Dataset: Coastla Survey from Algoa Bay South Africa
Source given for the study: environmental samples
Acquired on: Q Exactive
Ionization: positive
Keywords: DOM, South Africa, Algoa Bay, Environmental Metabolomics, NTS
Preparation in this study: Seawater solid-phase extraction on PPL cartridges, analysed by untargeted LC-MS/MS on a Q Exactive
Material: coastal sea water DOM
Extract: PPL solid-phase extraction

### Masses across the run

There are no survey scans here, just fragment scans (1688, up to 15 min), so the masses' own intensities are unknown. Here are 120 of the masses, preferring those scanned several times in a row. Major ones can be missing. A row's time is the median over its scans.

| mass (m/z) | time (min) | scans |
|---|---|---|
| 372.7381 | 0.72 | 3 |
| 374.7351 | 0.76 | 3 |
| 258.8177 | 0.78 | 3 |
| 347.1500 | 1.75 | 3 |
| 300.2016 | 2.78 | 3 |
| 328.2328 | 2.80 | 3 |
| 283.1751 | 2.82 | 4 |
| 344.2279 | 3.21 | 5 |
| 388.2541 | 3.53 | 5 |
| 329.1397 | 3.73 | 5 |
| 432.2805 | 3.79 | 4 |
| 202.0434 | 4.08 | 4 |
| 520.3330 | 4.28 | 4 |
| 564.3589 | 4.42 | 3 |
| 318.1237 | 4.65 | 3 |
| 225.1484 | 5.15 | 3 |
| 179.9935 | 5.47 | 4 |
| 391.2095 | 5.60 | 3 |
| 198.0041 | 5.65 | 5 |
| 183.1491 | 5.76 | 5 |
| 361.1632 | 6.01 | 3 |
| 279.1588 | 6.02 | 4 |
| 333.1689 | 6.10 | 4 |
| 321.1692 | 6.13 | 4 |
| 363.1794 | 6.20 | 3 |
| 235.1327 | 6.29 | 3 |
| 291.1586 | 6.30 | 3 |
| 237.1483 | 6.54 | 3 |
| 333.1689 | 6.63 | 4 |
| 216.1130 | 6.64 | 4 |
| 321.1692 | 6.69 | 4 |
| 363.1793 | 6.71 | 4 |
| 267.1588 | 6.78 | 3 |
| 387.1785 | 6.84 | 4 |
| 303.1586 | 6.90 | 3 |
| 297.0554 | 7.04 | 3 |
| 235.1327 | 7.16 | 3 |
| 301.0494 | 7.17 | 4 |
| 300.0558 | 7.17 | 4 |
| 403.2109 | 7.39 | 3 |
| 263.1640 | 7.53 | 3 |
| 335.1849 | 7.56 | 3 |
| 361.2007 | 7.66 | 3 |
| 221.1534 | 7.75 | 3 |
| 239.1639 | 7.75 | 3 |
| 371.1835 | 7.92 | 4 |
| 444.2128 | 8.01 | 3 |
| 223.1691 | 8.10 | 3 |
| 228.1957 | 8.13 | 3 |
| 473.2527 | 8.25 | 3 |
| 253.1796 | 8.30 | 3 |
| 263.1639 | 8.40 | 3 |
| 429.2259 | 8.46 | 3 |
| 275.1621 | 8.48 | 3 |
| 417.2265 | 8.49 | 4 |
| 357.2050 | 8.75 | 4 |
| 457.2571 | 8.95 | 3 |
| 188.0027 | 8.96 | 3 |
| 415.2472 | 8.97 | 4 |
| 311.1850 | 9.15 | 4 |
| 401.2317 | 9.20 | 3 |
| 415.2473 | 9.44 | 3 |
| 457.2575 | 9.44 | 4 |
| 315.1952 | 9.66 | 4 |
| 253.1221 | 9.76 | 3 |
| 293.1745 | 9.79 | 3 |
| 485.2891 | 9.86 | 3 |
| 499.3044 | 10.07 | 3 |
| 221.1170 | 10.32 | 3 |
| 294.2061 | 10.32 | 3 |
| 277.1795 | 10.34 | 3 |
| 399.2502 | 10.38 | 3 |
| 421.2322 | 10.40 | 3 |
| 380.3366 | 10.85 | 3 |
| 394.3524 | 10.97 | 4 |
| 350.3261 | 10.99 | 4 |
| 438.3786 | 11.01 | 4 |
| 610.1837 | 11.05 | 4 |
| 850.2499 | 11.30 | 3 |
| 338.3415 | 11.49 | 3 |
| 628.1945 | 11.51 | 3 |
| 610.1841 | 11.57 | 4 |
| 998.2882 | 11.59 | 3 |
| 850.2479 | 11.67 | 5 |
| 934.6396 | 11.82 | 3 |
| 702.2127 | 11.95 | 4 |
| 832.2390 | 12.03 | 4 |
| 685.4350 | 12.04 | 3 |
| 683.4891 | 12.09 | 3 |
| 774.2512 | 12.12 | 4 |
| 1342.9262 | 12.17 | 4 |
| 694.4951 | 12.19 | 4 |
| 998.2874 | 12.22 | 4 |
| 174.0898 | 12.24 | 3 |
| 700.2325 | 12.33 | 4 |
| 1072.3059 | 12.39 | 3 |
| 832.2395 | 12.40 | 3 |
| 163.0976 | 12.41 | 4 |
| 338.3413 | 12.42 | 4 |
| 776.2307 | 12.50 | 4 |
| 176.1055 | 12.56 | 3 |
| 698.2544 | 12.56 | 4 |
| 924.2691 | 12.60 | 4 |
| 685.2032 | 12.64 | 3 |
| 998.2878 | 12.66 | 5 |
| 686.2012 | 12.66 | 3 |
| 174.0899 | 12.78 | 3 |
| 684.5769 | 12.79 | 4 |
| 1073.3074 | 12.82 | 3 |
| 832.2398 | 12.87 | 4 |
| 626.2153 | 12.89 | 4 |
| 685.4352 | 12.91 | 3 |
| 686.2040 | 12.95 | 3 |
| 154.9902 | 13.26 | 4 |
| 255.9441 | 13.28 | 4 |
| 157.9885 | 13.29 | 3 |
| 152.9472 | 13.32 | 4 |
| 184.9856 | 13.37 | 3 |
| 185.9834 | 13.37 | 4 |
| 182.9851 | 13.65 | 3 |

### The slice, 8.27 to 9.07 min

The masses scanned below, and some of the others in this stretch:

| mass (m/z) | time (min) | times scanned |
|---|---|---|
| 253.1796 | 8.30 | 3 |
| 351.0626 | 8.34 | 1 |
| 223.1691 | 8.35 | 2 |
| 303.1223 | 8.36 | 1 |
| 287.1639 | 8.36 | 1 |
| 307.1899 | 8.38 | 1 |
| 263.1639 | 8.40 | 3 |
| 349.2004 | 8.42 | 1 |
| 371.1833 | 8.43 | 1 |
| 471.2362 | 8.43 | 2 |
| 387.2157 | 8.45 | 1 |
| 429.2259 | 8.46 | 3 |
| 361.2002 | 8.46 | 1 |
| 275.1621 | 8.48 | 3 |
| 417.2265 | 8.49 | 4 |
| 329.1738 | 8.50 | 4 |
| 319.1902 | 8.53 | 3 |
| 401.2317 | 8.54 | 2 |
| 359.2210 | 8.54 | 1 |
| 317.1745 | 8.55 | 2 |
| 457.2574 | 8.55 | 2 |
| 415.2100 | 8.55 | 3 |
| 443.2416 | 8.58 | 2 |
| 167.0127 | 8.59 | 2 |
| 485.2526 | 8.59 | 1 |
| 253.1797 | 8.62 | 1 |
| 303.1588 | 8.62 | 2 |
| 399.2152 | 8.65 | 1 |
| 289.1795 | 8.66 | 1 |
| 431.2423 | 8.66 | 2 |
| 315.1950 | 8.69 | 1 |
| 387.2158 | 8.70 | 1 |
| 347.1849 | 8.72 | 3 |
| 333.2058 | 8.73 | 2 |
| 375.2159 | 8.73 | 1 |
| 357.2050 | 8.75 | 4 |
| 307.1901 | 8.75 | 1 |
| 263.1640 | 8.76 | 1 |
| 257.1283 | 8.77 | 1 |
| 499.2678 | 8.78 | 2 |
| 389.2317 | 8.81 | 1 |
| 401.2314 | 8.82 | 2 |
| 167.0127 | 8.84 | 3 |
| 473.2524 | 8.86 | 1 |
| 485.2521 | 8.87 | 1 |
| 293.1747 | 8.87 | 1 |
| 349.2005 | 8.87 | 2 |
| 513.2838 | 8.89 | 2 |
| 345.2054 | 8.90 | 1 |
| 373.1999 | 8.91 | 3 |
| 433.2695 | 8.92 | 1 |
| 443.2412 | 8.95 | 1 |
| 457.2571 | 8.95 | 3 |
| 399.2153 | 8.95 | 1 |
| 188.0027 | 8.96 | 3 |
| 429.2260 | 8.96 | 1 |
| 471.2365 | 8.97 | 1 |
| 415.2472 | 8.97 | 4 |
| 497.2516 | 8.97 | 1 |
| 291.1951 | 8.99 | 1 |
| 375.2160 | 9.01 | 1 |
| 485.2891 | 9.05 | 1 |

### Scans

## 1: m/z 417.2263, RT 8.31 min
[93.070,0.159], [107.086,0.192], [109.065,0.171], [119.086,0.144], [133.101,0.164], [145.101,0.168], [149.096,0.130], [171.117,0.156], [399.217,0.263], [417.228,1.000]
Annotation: The ion is C24H33O6+. (p = 1.00).
Assigned peaks:
417.228: C24H33O6+ (precursor)
399.217: C24H31O5+ loss of H2O
171.117: C13H15+
149.096: C10H13O+
119.086: C9H11+
109.065: C7H9O+
107.086: C8H11+
93.070: C7H9+

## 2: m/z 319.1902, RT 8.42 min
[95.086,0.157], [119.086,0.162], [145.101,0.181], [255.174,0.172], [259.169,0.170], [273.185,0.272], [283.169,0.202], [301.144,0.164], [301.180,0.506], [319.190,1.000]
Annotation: The ion is C19H27O4+. (p = 1.00).
Assigned peaks:
319.190: C19H27O4+ (precursor)
301.180: C19H25O3+ loss of H2O
283.169: C19H23O2+ loss of 2 H2O
273.185: C18H25O2+ loss of CH2O2
259.169: C17H23O2+ loss of C2H4O2
255.174: C18H23O+ loss of CH2O2 + H2O
119.086: C9H11+
95.086: C7H11+

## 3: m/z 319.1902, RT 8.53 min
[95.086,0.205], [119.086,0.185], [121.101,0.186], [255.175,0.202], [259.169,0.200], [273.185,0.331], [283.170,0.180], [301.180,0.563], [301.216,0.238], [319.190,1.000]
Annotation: The ion is C19H27O4+. (p = 1.00).
Assigned peaks:
319.190: C19H27O4+ (precursor)
301.180: C19H25O3+ loss of H2O
283.170: C19H23O2+ loss of 2 H2O
273.185: C18H25O2+ loss of CH2O2
259.169: C17H23O2+ loss of C2H4O2
255.175: C18H23O+ loss of CH2O2 + H2O
121.101: C9H13+ loss of C10H14O4
119.086: C9H11+
95.086: C7H11+

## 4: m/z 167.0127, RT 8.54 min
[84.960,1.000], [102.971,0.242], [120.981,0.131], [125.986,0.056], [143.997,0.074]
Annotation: Likely inorganic or metal-containing ion. (p = 0.80)

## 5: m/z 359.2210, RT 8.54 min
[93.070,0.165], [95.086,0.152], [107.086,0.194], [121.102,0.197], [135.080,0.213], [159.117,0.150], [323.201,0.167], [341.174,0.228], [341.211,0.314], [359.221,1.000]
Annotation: The ion is C22H31O4+. (p = 1.00).
Assigned peaks:
359.221: C22H31O4+ (precursor)
341.211: C22H29O3+ loss of H2O
323.201: C22H27O2+ loss of 2 H2O
159.117: C12H15+
121.102: C9H13+
107.086: C8H11+
95.086: C7H11+
93.070: C7H9+

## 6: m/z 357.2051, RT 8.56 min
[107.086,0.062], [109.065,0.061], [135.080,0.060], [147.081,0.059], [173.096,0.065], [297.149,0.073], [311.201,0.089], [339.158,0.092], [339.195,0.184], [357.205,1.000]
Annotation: Neutral losses: H2O to 339.195, CH2O2 to 311.201. Small ions: 109.065 C7H9O+, 107.086 C8H11+. No formula scored well. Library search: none.

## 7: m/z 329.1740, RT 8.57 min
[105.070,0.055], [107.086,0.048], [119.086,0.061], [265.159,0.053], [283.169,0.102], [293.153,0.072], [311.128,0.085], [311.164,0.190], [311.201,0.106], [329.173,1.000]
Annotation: Neutral losses: H2O to 311.164, 2 H2O to 293.153, CH2O2 to 283.169, CH2O2 + H2O to 265.159. Small ions: 119.086 C9H11+, 107.086 C8H11+, 105.070 C8H9+. No formula scored well. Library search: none.

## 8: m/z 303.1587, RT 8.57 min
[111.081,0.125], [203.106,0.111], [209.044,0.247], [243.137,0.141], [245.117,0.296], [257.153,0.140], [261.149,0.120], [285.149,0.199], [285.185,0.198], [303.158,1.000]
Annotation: The ion is C18H23O4+. (p = 0.97).
Assigned peaks:
303.158: C18H23O4+ (precursor)
285.149: C18H21O3+ loss of H2O
261.149: C16H21O3+ loss of C2H2O
245.117: C15H17O3+ loss of C3H6O
203.106: C13H15O2+ loss of C5H8O2
111.081: C7H11O+ loss of C11H12O3

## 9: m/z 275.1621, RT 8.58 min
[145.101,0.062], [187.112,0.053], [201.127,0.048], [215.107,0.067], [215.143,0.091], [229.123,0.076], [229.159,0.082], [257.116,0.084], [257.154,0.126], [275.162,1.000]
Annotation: Likely formula C15H24O3 ([M+Na]+, ion C15H24NaO3+). This scan alone may not settle the call. (p = 0.75).
Assigned peaks:
275.162: C15H24NaO3+ (precursor)
215.143: C15H19O+
201.127: C14H17O+
187.112: C13H15O+

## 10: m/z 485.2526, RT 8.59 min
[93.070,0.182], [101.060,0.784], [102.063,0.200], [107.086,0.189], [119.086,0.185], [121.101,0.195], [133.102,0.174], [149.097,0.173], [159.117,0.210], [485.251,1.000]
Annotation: Formula candidates: C28H37O7+, score 0.78. Under C28H37O7+: fragments: 159.117 C12H15+, 149.097 C10H13O+, 121.101 C9H13+, 119.086 C9H11+, 107.086 C8H11+, 101.060 C5H9O2+, 93.070 C7H9+. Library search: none.

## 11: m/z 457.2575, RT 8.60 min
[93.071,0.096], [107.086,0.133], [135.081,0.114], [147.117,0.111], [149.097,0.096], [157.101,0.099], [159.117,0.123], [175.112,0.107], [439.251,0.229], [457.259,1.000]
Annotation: The ion is C27H37O6+. (p = 0.95).
Assigned peaks:
457.259: C27H37O6+ (precursor)
175.112: C12H15O+
159.117: C12H15+
157.101: C12H13+
149.097: C10H13O+
147.117: C11H15+
107.086: C8H11+
93.071: C7H9+

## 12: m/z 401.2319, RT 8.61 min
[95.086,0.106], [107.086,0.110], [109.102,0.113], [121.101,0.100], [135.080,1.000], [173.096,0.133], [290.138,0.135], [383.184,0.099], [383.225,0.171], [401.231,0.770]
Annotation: The ion is C24H33O5+. (p = 0.99).
Assigned peaks:
401.231: C24H33O5+ (precursor)
173.096: C12H13O+
121.101: C9H13+
109.102: C8H13+
107.086: C8H11+
95.086: C7H11+

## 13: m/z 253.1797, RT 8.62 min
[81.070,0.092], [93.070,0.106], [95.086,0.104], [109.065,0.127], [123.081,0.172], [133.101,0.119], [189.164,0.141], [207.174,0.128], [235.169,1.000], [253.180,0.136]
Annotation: The ion is C15H25O3+. (p = 1.00).
Assigned peaks:
253.180: C15H25O3+ (precursor)
235.169: C15H23O2+ loss of H2O
207.174: C14H23O+ loss of CH2O2
189.164: C14H21+ loss of CH2O2 + H2O
123.081: C8H11O+ loss of C7H14O2
109.065: C7H9O+ loss of C8H16O2
95.086: C7H11+ loss of C8H14O3
93.070: C7H9+ loss of C8H16O3
81.070: C6H9+ loss of C9H16O3

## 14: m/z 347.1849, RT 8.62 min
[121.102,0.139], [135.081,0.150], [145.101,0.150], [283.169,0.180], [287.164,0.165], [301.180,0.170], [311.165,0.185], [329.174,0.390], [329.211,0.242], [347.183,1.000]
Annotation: Neutral losses: H2O to 329.174, 2 H2O to 311.165, CH2O2 to 301.180, CH2O2 + H2O to 283.169. Small ions: 121.102 C9H13+. No formula scored well. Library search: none.

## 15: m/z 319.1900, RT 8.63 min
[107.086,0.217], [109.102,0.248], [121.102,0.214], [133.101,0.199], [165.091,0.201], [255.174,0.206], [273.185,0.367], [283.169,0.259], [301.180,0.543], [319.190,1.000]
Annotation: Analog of 3,8,12,16-tetramethyl-7,18-dioxatricyclo[13.3.0.06,8]octadeca-2,11,15-trien-17-one (CC1=CCCC2(C)OC2CCC(C)=CC2OC(=O)C(C)=C2CC1); mass difference +1.9793, +O -CH2. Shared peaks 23, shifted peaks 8. So [M+H]+ of C19H26O4. Treat the relationship as a lead only.
Assigned peaks:
319.190: C19H27O4+ (precursor)
301.180: C19H25O3+ loss of H2O
283.169: C19H23O2+ loss of 2 H2O
273.185: C18H25O2+ loss of CH2O2
165.091: C10H13O2+ loss of C9H14O2
121.102: C9H13+ loss of C10H14O4
109.102: C8H13+
107.086: C8H11+

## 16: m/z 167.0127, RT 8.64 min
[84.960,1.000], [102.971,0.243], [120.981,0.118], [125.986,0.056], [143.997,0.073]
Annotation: Likely inorganic or metal-containing ion. (p = 0.80)

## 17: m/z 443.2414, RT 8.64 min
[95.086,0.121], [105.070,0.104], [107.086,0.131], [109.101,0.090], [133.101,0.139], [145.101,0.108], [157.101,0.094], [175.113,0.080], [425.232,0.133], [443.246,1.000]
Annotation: Ion formula probably C26H35O6+. (p = 0.69).
Ranked candidates for C26H34O6 [M+H]+:
Cinobufagin, CC(=O)OC1C(c2ccc(=O)oc2)C2(C)CCC3C(CCC4CC(O)CCC43C)C23OC13 (15%)
not listed (85%)
Assigned peaks:
443.246: C26H35O6+ (precursor)
425.232: C26H33O5+ loss of H2O
175.113: C12H15O+
157.101: C12H13+
109.101: C8H13+
107.086: C8H11+
105.070: C8H9+
95.086: C7H11+

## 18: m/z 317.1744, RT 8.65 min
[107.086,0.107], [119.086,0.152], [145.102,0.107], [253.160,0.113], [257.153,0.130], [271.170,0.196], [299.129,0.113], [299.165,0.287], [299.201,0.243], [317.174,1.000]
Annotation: Likely formula C19H24O4 ([M+H]+, ion C19H25O4+). (p = 0.72).
Assigned peaks:
317.174: C19H25O4+ (precursor)
299.165: C19H23O3+ loss of H2O
271.170: C18H23O2+ loss of CH2O2
253.160: C18H21O+ loss of CH2O2 + H2O
119.086: C9H11+ loss of C10H14O4
107.086: C8H11+

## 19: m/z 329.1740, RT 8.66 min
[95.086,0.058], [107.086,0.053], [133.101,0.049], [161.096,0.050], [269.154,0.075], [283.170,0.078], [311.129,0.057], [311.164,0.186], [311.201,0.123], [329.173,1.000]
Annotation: Neutral losses: H2O to 311.164, CH2O2 to 283.170, C2H4O2 to 269.154. Small ions: 107.086 C8H11+, 95.086 C7H11+. No formula scored well. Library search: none.

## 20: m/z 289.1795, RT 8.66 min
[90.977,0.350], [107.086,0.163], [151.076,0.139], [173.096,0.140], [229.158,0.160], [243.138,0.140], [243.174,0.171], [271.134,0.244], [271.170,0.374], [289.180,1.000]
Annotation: The ion is C18H25O3+. (p = 0.99).
Assigned peaks:
289.180: C18H25O3+ (precursor)
271.170: C18H23O2+ loss of H2O
243.174: C17H23O+ loss of CH2O2
173.096: C12H13O+ loss of C6H12O2
151.076: C9H11O2+ loss of C9H14O
107.086: C8H11+ loss of C10H14O3

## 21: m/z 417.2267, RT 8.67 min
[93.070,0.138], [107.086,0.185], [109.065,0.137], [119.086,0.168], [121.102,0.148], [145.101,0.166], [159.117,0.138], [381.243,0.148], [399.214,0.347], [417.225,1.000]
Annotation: Small ions: 159.117 C12H15+, 121.102 C9H13+, 119.086 C9H11+, 109.065 C7H9O+, 107.086 C8H11+, 93.070 C7H9+. No formula scored well. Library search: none.

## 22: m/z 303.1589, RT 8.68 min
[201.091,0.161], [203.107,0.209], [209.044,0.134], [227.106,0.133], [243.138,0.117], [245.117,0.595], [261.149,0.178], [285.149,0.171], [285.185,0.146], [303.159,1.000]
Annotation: The ion is C18H23O4+. (p = 1.00).
Assigned peaks:
303.159: C18H23O4+ (precursor)
285.149: C18H21O3+ loss of H2O
261.149: C16H21O3+ loss of C2H2O
245.117: C15H17O3+ loss of C3H6O
243.138: C16H19O2+ loss of C2H4O2
227.106: C15H15O2+ loss of C3H8O2
203.107: C13H15O2+ loss of C5H8O2
201.091: C13H13O2+ loss of C5H10O2

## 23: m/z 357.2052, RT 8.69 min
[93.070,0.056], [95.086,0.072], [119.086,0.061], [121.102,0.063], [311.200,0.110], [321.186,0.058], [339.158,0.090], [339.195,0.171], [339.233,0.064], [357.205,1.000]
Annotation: Neutral losses: H2O to 339.195, 2 H2O to 321.186, CH2O2 to 311.200. Small ions: 121.102 C9H13+, 119.086 C9H11+, 95.086 C7H11+, 93.070 C7H9+. No formula scored well. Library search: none.

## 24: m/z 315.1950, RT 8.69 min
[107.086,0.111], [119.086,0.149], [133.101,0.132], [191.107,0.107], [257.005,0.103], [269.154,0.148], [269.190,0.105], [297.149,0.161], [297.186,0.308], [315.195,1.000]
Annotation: The ion is C20H27O3+. (p = 1.00).
Assigned peaks:
315.195: C20H27O3+ (precursor)
297.186: C20H25O2+ loss of H2O
269.190: C19H25O+ loss of CH2O2
269.154: C18H21O2+ loss of C2H6O
191.107: C12H15O2+ loss of C8H12O
119.086: C9H11+ loss of C11H16O3
107.086: C8H11+

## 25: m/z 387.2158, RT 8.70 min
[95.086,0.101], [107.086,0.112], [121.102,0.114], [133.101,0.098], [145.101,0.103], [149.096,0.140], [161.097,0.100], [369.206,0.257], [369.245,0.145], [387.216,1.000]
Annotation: The ion is C23H31O5+. (p = 0.99).
Assigned peaks:
387.216: C23H31O5+ (precursor)
161.097: C11H13O+
149.096: C10H13O+
121.102: C9H13+
107.086: C8H11+
95.086: C7H11+

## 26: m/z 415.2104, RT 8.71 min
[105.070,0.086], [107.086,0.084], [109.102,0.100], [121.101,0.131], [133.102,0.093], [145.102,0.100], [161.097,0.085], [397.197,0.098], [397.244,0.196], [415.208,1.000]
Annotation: Small ions: 121.101 C9H13+, 109.102 C8H13+, 107.086 C8H11+, 105.070 C8H9+. No formula scored well. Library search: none.

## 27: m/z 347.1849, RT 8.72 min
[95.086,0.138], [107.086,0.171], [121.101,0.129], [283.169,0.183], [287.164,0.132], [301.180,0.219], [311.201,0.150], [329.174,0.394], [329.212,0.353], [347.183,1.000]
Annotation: Neutral losses: CH2O2 to 301.180, C2H4O2 to 287.164, CH2O2 + H2O to 283.169. Small ions: 121.101 C9H13+, 107.086 C8H11+, 95.086 C7H11+. No formula scored well. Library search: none.

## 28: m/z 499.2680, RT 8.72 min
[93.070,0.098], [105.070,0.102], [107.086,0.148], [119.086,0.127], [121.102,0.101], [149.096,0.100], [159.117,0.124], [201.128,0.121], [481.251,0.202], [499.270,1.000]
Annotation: Ion formula probably C29H39O7+. (p = 0.53).
Assigned peaks:
499.270: C29H39O7+ (precursor)
201.128: C14H17O+
159.117: C12H15+
149.096: C10H13O+
121.102: C9H13+
119.086: C9H11+
107.086: C8H11+
105.070: C8H9+
93.070: C7H9+

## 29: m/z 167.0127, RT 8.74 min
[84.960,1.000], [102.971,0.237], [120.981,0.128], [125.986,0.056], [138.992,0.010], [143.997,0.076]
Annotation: Likely inorganic or metal-containing ion. (p = 0.80)

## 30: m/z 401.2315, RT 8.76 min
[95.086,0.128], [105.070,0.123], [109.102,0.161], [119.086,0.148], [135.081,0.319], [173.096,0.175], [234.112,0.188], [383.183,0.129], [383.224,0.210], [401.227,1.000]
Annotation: Small ions: 119.086 C9H11+, 109.102 C8H13+, 105.070 C8H9+, 95.086 C7H11+. No formula scored well. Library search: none.

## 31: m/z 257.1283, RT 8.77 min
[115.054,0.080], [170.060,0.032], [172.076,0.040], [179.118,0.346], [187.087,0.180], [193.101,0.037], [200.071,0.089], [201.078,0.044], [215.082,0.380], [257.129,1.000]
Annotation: The ion is C15H17N2O2+. (p = 0.99).
Assigned peaks:
257.129: C15H17N2O2+ (precursor)
215.082: C12H11N2O2+ loss of C3H6
201.078: C12H11NO2+•
200.071: C12H10NO2+ loss of C3H7N
187.087: C11H11N2O+ loss of C4H6O
172.076: C11H10NO+ loss of C4H7NO
170.060: C11H8NO+ loss of C4H9NO
115.054: C9H7+ loss of C6H10N2O2

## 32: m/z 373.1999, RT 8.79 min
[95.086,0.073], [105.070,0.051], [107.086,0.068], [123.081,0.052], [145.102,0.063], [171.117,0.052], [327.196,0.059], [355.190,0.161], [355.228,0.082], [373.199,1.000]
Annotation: Neutral losses: H2O to 355.190, CH2O2 to 327.196. Small ions: 171.117 C13H15+, 123.081 C8H11O+, 107.086 C8H11+, 105.070 C8H9+, 95.086 C7H11+. No formula scored well. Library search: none.

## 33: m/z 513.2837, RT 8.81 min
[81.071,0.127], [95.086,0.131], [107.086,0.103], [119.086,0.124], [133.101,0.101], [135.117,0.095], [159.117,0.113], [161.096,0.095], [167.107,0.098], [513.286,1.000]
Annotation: Ion formula probably C30H41O7+. (p = 0.60).
Assigned peaks:
513.286: C30H41O7+ (precursor)
167.107: C10H15O2+
161.096: C11H13O+
159.117: C12H15+
135.117: C10H15+
119.086: C9H11+
107.086: C8H11+
95.086: C7H11+
81.071: C6H9+

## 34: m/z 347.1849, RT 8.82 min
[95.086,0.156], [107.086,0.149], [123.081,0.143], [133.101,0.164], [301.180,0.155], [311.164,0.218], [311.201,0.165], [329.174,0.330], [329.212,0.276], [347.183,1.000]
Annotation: Neutral losses: H2O to 329.174, 2 H2O to 311.164, CH2O2 to 301.180. Small ions: 123.081 C8H11O+, 107.086 C8H11+, 95.086 C7H11+. No formula scored well. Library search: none.

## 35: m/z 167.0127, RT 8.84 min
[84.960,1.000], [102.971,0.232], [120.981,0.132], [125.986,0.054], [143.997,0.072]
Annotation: Likely inorganic or metal-containing ion. (p = 0.80)

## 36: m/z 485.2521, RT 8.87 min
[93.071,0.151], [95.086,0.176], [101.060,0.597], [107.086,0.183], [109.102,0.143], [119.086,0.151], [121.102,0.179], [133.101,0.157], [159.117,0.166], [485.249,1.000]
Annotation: Formula candidates: C28H37O7+, score 0.79; C20H41N2O9S+, score 0.16. Under C28H37O7+: assigned product ions: 159.117 C12H15+, 121.102 C9H13+, 119.086 C9H11+, 109.102 C8H13+, 107.086 C8H11+, 101.060 C5H9O2+, 95.086 C7H11+, 93.071 C7H9+. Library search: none.

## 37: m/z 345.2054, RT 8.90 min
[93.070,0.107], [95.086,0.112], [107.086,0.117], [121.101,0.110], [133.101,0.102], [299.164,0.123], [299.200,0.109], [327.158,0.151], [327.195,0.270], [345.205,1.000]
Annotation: The ion is C21H29O4+. (p = 1.00).
Assigned peaks:
345.205: C21H29O4+ (precursor)
327.195: C21H27O3+ loss of H2O
121.101: C9H13+
107.086: C8H11+
95.086: C7H11+
93.070: C7H9+

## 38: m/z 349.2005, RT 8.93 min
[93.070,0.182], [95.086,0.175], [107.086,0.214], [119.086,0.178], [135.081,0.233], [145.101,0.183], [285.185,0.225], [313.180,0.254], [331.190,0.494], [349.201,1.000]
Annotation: Likely formula C20H28O5 ([M+H]+, ion C20H29O5+). (p = 0.91).
Assigned peaks:
349.201: C20H29O5+ (precursor)
313.180: C20H25O3+ loss of 2 H2O
285.185: C19H25O2+ loss of CH2O2 + H2O
119.086: C9H11+
107.086: C8H11+
95.086: C7H11+
93.070: C7H9+

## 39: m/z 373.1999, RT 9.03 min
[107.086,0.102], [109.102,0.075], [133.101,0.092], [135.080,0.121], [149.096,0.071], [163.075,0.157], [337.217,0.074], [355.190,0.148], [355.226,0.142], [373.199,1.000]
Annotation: Neutral losses: H2O to 355.190. Small ions: 149.096 C10H13O+, 109.102 C8H13+, 107.086 C8H11+. No formula scored well. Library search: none.

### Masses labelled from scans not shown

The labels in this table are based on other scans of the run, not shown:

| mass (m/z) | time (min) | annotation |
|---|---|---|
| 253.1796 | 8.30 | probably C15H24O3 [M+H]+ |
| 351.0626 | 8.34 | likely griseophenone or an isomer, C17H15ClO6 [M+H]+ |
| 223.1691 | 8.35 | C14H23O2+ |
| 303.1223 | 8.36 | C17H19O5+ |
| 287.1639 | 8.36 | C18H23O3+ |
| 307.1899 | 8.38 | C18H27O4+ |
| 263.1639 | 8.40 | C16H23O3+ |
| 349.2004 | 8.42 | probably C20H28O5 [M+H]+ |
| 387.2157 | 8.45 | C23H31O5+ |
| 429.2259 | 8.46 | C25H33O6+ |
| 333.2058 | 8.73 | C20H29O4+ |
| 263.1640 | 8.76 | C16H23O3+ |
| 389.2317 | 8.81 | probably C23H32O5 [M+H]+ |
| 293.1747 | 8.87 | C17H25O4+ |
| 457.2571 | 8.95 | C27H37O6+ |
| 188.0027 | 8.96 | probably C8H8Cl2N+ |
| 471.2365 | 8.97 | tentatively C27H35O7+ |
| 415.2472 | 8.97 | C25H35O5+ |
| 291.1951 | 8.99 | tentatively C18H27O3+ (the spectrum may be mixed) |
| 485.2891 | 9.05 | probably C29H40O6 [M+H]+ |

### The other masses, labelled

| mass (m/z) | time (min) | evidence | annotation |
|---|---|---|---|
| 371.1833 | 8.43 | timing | probably [M+Na]+ of the molecule that gives 349.2004 (C20H28O5) |
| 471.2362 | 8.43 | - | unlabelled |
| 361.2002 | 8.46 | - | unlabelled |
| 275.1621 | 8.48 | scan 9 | probably C15H24O3 [M+Na]+ |
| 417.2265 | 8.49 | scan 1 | C24H33O6+ |
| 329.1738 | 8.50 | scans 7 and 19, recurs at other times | unlabelled (perhaps background, or a peak's tail) |
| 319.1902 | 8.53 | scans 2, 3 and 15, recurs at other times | probably C19H26O4 [M+H]+ (perhaps background, or a peak's tail) |
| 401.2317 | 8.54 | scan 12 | C24H33O5+ |
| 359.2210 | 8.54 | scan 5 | C22H31O4+ |
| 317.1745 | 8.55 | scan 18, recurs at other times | probably C19H24O4 [M+H]+ (perhaps background, or a peak's tail) |
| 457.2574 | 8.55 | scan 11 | C27H37O6+ |
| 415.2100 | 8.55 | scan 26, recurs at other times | unlabelled (perhaps background, or a peak's tail) |
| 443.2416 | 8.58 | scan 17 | tentatively C26H35O6+ |
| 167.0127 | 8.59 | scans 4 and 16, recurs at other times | probably an inorganic or metal-containing ion (perhaps background, or a peak's tail) |
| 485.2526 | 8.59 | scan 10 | unlabelled |
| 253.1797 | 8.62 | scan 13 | C15H25O3+ |
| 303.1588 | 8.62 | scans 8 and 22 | C18H23O4+ |
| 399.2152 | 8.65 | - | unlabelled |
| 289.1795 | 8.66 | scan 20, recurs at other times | C18H25O3+ (perhaps background, or a peak's tail) |
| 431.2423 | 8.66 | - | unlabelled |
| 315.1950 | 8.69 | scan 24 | C20H27O3+ |
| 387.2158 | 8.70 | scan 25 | C23H31O5+ |
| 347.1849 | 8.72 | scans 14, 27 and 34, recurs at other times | unlabelled (perhaps background, or a peak's tail) |
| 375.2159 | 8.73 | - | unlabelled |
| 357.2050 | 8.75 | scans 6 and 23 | unlabelled |
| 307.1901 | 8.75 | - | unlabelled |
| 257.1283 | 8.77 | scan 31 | C15H17N2O2+ |
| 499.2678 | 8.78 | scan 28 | tentatively C29H39O7+ |
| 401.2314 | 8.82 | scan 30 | unlabelled |
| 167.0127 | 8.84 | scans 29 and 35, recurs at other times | probably an inorganic or metal-containing ion (perhaps background, or a peak's tail) |
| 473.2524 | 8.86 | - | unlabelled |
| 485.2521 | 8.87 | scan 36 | unlabelled |
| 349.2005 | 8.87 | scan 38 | probably C20H28O5 [M+H]+ |
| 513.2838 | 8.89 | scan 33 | tentatively C30H41O7+ |
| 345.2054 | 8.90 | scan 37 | C21H29O4+ |
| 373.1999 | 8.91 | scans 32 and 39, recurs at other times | unlabelled (perhaps background, or a peak's tail) |
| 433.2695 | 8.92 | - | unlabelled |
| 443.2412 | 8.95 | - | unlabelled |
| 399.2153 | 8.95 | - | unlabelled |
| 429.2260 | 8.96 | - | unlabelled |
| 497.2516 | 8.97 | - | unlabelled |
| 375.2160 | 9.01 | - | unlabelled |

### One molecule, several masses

- At 8.42 min, 2 masses probably come from one molecule, C20H28O5: 349.2004 [M+H]+ and 371.1833 [M+Na]+.